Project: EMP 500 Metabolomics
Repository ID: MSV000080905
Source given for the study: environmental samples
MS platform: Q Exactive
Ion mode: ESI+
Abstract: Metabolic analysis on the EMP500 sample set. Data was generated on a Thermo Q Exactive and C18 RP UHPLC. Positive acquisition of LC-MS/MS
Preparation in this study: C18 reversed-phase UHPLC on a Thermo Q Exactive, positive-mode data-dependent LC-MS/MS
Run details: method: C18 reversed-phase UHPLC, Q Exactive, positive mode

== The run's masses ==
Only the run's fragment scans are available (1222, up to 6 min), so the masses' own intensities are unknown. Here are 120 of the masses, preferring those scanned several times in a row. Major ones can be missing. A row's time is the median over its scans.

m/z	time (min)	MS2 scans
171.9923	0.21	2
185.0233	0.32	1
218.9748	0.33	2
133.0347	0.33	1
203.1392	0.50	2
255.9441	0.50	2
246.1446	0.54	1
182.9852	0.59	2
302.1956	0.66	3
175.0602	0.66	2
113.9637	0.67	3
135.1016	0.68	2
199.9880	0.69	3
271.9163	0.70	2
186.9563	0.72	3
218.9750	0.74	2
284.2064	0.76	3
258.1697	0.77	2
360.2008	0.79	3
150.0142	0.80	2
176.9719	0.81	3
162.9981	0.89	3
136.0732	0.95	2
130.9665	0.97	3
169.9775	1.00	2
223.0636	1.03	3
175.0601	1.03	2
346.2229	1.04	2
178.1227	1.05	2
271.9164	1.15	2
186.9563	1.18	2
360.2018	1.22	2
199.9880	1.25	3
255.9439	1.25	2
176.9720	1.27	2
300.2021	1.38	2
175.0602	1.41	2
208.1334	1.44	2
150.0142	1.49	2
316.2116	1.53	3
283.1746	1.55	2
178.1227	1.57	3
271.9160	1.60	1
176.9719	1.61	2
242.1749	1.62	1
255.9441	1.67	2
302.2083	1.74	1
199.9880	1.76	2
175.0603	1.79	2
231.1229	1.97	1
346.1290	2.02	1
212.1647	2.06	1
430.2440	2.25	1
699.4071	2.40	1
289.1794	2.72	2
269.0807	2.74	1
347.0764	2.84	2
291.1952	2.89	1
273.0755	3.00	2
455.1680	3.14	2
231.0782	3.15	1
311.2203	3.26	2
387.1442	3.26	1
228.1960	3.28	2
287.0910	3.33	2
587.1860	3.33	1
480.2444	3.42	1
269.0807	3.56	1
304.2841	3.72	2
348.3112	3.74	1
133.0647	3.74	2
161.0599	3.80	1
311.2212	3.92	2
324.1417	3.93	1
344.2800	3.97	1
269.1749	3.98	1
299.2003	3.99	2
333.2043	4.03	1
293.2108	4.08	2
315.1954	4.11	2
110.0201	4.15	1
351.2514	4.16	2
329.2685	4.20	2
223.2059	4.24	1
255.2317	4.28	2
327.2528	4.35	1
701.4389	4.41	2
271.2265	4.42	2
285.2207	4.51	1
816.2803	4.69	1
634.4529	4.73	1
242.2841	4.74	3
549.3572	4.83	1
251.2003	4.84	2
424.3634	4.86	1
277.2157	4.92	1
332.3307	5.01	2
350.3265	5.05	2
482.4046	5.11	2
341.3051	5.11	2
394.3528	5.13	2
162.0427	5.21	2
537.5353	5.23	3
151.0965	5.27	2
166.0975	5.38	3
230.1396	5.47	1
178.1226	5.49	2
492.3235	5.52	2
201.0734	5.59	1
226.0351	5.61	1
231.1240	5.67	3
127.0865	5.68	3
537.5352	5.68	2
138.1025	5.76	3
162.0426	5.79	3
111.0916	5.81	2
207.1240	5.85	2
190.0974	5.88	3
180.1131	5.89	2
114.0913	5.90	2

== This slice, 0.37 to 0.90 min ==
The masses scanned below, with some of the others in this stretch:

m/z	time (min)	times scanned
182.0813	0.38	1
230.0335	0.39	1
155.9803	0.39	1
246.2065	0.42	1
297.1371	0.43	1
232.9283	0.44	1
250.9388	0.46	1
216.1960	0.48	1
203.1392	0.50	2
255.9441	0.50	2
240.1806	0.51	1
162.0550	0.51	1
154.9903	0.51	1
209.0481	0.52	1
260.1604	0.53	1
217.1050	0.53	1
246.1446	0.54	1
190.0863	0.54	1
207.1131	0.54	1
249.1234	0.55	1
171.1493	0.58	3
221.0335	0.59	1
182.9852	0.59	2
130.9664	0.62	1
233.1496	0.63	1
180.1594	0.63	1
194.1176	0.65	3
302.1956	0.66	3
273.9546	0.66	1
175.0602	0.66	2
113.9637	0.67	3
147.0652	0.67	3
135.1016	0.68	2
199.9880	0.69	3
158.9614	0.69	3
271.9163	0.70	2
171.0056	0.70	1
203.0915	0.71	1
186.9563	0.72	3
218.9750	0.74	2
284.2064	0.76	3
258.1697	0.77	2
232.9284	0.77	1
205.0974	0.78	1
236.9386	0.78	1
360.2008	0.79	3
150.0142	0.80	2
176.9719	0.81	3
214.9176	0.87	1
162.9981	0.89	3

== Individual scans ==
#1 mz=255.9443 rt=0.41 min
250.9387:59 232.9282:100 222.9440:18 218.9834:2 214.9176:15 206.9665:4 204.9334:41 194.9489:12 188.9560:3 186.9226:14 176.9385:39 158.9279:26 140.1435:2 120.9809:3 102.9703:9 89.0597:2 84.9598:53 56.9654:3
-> Reads as inorganic or metal-containing ion. Estimated probability 0.80.

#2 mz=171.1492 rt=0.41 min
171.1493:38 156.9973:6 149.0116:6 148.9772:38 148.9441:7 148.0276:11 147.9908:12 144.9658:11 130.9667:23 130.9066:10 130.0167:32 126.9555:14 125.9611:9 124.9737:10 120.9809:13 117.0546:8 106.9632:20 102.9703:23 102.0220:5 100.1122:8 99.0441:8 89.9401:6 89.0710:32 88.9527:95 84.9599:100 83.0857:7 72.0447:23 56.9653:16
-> Best ion formula, uncertain: C9H19N2O+. Some main peaks are unassigned, so the spectrum may be mixed.

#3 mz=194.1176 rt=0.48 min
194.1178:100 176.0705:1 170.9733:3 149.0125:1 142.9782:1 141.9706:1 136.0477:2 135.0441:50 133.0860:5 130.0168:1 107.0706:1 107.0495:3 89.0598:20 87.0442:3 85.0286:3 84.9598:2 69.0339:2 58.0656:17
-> Tentatively (4-carboxyphenyl)methyl-trimethylazanium, C[N+](C)(C)Cc1ccc(C(=O)O)cc1 (C11H16NO2, [M]+). Estimated probability 0.53.
Ranked candidates for C11H16NO2 [M]+: (4-carboxyphenyl)methyl-trimethylazanium, C[N+](C)(C)Cc1ccc(C(=O)O)cc1 0.53 | (3-carboxyphenyl)methyl-trimethylazanium, C[N+](C)(C)Cc1cccc(C(=O)O)c1 0.06 | other 0.41
Peaks: 58.0656 = C3H8N+ | 85.0286 = C4H5O2+ | 87.0442 = C4H7O2+ | 107.0495 = C7H7O+ | 135.0441 = C8H7O2+ | 194.1178 = C11H16NO2+ precursor

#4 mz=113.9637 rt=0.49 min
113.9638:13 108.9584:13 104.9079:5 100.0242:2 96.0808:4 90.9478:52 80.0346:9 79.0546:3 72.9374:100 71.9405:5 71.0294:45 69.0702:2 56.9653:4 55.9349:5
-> Probably not a sample metabolite as such: iron adduct ion, FeC2H4NO+. Estimated probability 0.97.

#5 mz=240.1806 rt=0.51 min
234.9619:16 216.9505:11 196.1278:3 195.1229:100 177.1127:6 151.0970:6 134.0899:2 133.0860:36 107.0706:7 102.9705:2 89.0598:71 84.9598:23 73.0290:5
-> Likely 3,6,9,12-Tetraoxatetradecan-1-ol, CCOCCOCCOCCOCCO (C10H22O5, [M+NH4]+). Estimated probability 0.72.
Ranked candidates for C10H22O5 [M+NH4]+: 3,6,9,12-Tetraoxatetradecan-1-ol, CCOCCOCCOCCOCCO 0.72 | other 0.28
Peaks: 73.0290 = C3H5O2+ | 89.0598 = C4H9O2+ | 107.0706 = C4H11O3+ (piece *OCCOCCO) | 151.0970 = C6H15O4+ (piece *OCCOCCOCCO) | 177.1127 = C8H17O4+ | 195.1229 = C8H19O5+

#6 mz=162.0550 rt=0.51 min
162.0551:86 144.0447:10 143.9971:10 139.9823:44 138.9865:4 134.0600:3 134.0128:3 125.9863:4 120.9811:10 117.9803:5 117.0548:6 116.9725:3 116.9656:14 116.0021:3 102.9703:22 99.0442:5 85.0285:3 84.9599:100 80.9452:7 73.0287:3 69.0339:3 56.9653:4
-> Best ion formula, uncertain: C9H8NO2+. May be an in-source fragment. Some main peaks are unassigned, so the spectrum may be mixed.

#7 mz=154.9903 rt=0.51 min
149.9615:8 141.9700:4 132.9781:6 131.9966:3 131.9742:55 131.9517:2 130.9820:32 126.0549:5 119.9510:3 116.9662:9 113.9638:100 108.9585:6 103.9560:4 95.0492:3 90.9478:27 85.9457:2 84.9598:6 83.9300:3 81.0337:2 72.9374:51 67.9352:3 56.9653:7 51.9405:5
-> Reads as inorganic or metal-containing ion. Estimated probability 0.80.

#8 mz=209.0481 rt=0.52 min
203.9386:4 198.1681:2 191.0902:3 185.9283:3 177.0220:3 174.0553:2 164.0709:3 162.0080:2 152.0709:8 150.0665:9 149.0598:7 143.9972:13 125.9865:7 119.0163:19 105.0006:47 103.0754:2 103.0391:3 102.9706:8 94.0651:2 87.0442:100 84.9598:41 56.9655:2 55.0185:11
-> Best ion formula, uncertain: C7H13O5S+. This spectrum alone may not be enough to confirm it. Estimated probability 0.84.
Ranked candidates for C7H12O5S [M+H]+: COC(=O)CCS(=O)CCC(=O)O (in silico) 0.14 | other 0.86
Peaks: 55.0185 = C3H3O+ | 87.0442 = C4H7O2+ | 105.0006 = C3H5O2S+ | 119.0163 = C4H7O2S+

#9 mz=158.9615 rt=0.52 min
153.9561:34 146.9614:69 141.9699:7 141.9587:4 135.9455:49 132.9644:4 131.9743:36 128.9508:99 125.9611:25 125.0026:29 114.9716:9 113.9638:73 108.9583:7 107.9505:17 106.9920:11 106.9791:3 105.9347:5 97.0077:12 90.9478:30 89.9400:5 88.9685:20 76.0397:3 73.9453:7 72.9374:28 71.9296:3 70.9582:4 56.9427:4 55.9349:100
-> Reads as salt cluster ion. Estimated probability 0.80.

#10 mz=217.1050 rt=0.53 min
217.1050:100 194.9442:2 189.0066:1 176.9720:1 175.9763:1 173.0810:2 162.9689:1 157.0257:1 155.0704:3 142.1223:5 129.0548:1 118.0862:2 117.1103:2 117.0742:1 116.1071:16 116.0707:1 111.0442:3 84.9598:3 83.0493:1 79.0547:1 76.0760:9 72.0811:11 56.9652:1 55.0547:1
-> Best ion formula, uncertain: C9H14N4NaO+. This scan alone may not settle the call.

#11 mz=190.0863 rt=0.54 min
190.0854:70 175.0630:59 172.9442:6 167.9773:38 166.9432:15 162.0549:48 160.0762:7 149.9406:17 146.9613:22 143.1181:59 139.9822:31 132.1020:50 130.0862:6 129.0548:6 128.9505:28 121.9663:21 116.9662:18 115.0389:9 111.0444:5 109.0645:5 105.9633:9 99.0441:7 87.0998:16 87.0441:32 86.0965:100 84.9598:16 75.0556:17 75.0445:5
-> Likely formula C11H11NO2 ([M+H]+, ion C11H12NO2+). Some main peaks are unassigned, so the spectrum may be mixed.

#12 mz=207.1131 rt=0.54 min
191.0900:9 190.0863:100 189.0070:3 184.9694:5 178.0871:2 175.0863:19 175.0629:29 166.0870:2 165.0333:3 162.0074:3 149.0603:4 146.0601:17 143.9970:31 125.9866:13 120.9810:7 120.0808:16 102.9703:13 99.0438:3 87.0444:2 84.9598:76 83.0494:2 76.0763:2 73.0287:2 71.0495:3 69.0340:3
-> Comes out with scan 11, and together they fit one molecule, C11H11NO2, as [M+H]+ there and [M+NH4]+ here. The ion is then C11H15N2O2+.
Peaks: 120.0808 = C8H10N+ | 146.0601 = C9H8NO+ | 175.0629 = C10H9NO2+• | 175.0863 = C10H11N2O+ | 190.0863 = C11H12NO2+

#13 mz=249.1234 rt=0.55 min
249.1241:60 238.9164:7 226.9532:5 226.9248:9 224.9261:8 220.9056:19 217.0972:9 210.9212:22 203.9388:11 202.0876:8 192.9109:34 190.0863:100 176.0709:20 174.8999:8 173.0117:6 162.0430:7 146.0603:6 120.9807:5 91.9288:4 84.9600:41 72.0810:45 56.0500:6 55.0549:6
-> Likely formula C13H16N2O3 ([M+H]+, ion C13H17N2O3+). Estimated probability 0.82.
Peaks: 55.0549 = C4H7+ | 56.0500 = C3H6N+ | 72.0810 = C4H10N+ | 146.0603 = C9H8NO+ | 176.0709 = C10H10NO2+ | 190.0863 = C11H12NO2+ | 217.0972 = C12H13N2O2+ | 249.1241 = C13H17N2O3+ precursor

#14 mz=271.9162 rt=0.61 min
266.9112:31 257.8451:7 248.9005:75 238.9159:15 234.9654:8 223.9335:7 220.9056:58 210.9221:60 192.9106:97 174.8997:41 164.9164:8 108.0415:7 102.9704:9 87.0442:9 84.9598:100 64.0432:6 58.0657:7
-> Reads as inorganic or metal-containing ion. Estimated probability 0.80.

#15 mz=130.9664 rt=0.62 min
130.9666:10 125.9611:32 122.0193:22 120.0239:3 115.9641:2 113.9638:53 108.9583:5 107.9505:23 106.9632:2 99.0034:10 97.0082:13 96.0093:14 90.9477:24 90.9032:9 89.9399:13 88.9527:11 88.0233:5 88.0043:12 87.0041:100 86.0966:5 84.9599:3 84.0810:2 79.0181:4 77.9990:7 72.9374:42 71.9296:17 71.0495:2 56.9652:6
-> Probably not a sample metabolite as such: iron adduct ion, FeC2H5NO2+. Estimated probability 0.97.

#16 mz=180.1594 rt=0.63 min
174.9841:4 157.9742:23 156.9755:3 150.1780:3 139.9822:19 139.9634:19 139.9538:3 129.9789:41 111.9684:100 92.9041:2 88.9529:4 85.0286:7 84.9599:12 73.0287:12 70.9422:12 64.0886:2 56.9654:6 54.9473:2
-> Reads as inorganic or metal-containing ion. Estimated probability 0.80.

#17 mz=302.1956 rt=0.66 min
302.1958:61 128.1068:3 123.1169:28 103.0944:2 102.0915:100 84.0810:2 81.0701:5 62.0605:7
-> Tentatively CC1(C)CC(OC(=O)CCC(=O)O)CC(C)(C)N1CCO (C15H27NO5, [M+H]+). Estimated probability 0.66.
Ranked candidates for C15H27NO5 [M+H]+: CC1(C)CC(OC(=O)CCC(=O)O)CC(C)(C)N1CCO 0.66 | CC1(C)CC(O)CC(C)(C)N1CCOC(=O)CCC(=O)O 0.05 | CCON1C(C)(C)CC(OC(=O)CCC(=O)O)CC1(C)C 0.04 | CC(O)N1C(C)(C)CC(OC(=O)CCC(=O)O)CC1(C)C 0.03 | other 0.22
Peaks: 62.0605 = C2H8NO+ | 81.0701 = C6H9+ | 102.0915 = C5H12NO+ | 123.1169 = C9H15+ | 302.1958 = C15H28NO5+ precursor

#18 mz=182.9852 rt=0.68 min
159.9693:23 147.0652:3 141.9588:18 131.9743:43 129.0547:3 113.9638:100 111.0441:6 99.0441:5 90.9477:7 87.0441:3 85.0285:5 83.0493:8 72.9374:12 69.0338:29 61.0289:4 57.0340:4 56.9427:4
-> Reads as inorganic or metal-containing ion. Estimated probability 0.80.

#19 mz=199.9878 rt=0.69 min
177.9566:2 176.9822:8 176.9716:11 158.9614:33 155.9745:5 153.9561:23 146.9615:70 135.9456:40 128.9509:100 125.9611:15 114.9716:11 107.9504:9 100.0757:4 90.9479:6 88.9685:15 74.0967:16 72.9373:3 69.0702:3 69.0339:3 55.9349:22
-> Reads as inorganic or metal-containing ion. Estimated probability 0.80.

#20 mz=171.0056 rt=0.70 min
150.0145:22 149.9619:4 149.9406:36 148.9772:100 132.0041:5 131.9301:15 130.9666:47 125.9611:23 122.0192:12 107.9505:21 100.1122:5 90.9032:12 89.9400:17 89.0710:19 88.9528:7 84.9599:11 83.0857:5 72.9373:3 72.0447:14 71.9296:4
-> Reads as inorganic or metal-containing ion. Estimated probability 0.80.

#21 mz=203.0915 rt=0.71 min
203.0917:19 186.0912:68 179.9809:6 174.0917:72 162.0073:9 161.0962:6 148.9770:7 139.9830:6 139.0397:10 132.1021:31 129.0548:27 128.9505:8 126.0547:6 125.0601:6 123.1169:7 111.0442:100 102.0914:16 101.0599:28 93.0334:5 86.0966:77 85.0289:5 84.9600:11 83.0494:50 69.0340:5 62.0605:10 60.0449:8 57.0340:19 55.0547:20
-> Best ion formula, uncertain: C10H11N4O+. This scan alone may not settle the call.

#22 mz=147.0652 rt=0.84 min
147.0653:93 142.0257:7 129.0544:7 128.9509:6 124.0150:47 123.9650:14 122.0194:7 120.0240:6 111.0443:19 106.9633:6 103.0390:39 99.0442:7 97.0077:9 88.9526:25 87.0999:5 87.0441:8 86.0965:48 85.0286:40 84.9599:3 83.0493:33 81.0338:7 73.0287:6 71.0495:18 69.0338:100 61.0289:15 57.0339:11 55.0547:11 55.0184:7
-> Neutral losses: 2 H2O to 111.0443, CH2O2 + H2O to 83.0493. By mass alone: 103.0390 C4H7O3+, 99.0442 C5H7O2+, 87.0441 C4H7O2+, 85.0286 C4H5O2+, 83.0493 C5H7O+, 81.0338 C5H5O+, 73.0287 C3H5O2+, 71.0495 C4H7O+, 69.0338 C4H5O+, 61.0289 C2H5O2+, 57.0339 C3H5O+, 55.0547 C4H7+, 55.0184 C3H3O+.

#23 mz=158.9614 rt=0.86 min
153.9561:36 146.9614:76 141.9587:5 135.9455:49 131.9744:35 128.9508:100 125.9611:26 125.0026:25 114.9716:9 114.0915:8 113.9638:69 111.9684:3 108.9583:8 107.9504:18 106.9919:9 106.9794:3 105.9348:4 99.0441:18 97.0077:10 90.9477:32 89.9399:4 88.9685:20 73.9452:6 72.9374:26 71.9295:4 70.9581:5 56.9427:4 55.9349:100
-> Reads as salt cluster ion. Estimated probability 0.80.

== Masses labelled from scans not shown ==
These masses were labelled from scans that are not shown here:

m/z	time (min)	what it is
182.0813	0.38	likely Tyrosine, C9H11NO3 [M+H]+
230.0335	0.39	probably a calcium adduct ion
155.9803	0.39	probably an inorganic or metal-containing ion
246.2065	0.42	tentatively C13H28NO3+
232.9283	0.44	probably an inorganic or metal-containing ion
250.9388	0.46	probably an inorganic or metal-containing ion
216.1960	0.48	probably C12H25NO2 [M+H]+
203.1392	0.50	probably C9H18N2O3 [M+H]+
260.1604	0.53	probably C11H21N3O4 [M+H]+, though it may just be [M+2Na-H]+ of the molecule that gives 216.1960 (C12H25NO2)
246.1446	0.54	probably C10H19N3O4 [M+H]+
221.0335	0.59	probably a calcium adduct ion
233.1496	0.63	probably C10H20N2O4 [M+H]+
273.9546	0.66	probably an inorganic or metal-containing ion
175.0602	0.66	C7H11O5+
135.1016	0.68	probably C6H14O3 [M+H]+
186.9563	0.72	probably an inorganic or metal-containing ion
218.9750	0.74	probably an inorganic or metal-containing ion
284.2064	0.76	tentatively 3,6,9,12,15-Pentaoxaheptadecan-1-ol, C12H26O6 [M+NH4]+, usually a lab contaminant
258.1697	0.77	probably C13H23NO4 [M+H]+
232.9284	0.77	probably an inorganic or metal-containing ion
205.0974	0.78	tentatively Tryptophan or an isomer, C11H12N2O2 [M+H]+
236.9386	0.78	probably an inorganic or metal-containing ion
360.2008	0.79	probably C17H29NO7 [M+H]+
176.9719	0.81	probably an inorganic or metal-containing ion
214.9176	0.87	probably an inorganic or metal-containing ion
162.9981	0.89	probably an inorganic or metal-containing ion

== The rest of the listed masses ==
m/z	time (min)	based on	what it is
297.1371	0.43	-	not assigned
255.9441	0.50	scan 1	probably an inorganic or metal-containing ion
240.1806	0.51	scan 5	likely 3,6,9,12-Tetraoxatetradecan-1-ol, C10H22O5 [M+NH4]+, usually a lab contaminant
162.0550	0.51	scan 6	tentatively C9H8NO2+ (the spectrum may be mixed)
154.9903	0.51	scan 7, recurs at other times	probably an inorganic or metal-containing ion (perhaps background, or a peak's tail)
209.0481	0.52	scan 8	tentatively C7H13O5S+
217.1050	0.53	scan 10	tentatively C9H14N4NaO+
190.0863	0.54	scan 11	probably C11H11NO2 [M+H]+ (the spectrum may be mixed)
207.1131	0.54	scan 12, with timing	probably [M+NH4]+ of the molecule that gives 190.0863 (C11H11NO2)
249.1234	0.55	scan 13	probably C13H16N2O3 [M+H]+
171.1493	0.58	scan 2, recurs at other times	tentatively C9H19N2O+ (the spectrum may be mixed) (perhaps background, or a peak's tail)
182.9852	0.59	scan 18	probably an inorganic or metal-containing ion
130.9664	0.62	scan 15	probably an iron adduct ion
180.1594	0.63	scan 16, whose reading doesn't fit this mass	not assigned
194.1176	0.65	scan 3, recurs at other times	tentatively (4-carboxyphenyl)methyl-trimethylazanium, C11H16NO2 [M]+, usually a lab contaminant (perhaps background, or a peak's tail)
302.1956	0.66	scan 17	tentatively CC1(C)CC(OC(=O)CCC(=O)O)CC(C)(C)N1CCO, C15H27NO5 [M+H]+, usually a lab contaminant
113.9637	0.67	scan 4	probably an iron adduct ion
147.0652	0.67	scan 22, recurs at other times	not assigned (perhaps background, or a peak's tail)
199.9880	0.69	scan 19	probably an inorganic or metal-containing ion
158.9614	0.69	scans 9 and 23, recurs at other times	probably a salt cluster ion (perhaps background, or a peak's tail)
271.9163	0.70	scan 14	probably an inorganic or metal-containing ion
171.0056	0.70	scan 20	probably an inorganic or metal-containing ion
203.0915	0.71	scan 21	tentatively C10H11N4O+
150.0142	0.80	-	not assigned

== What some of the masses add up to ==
- At 0.54 min, 2 masses probably come from one molecule, C11H11NO2: 190.0863 [M+H]+ and 207.1131 [M+NH4]+.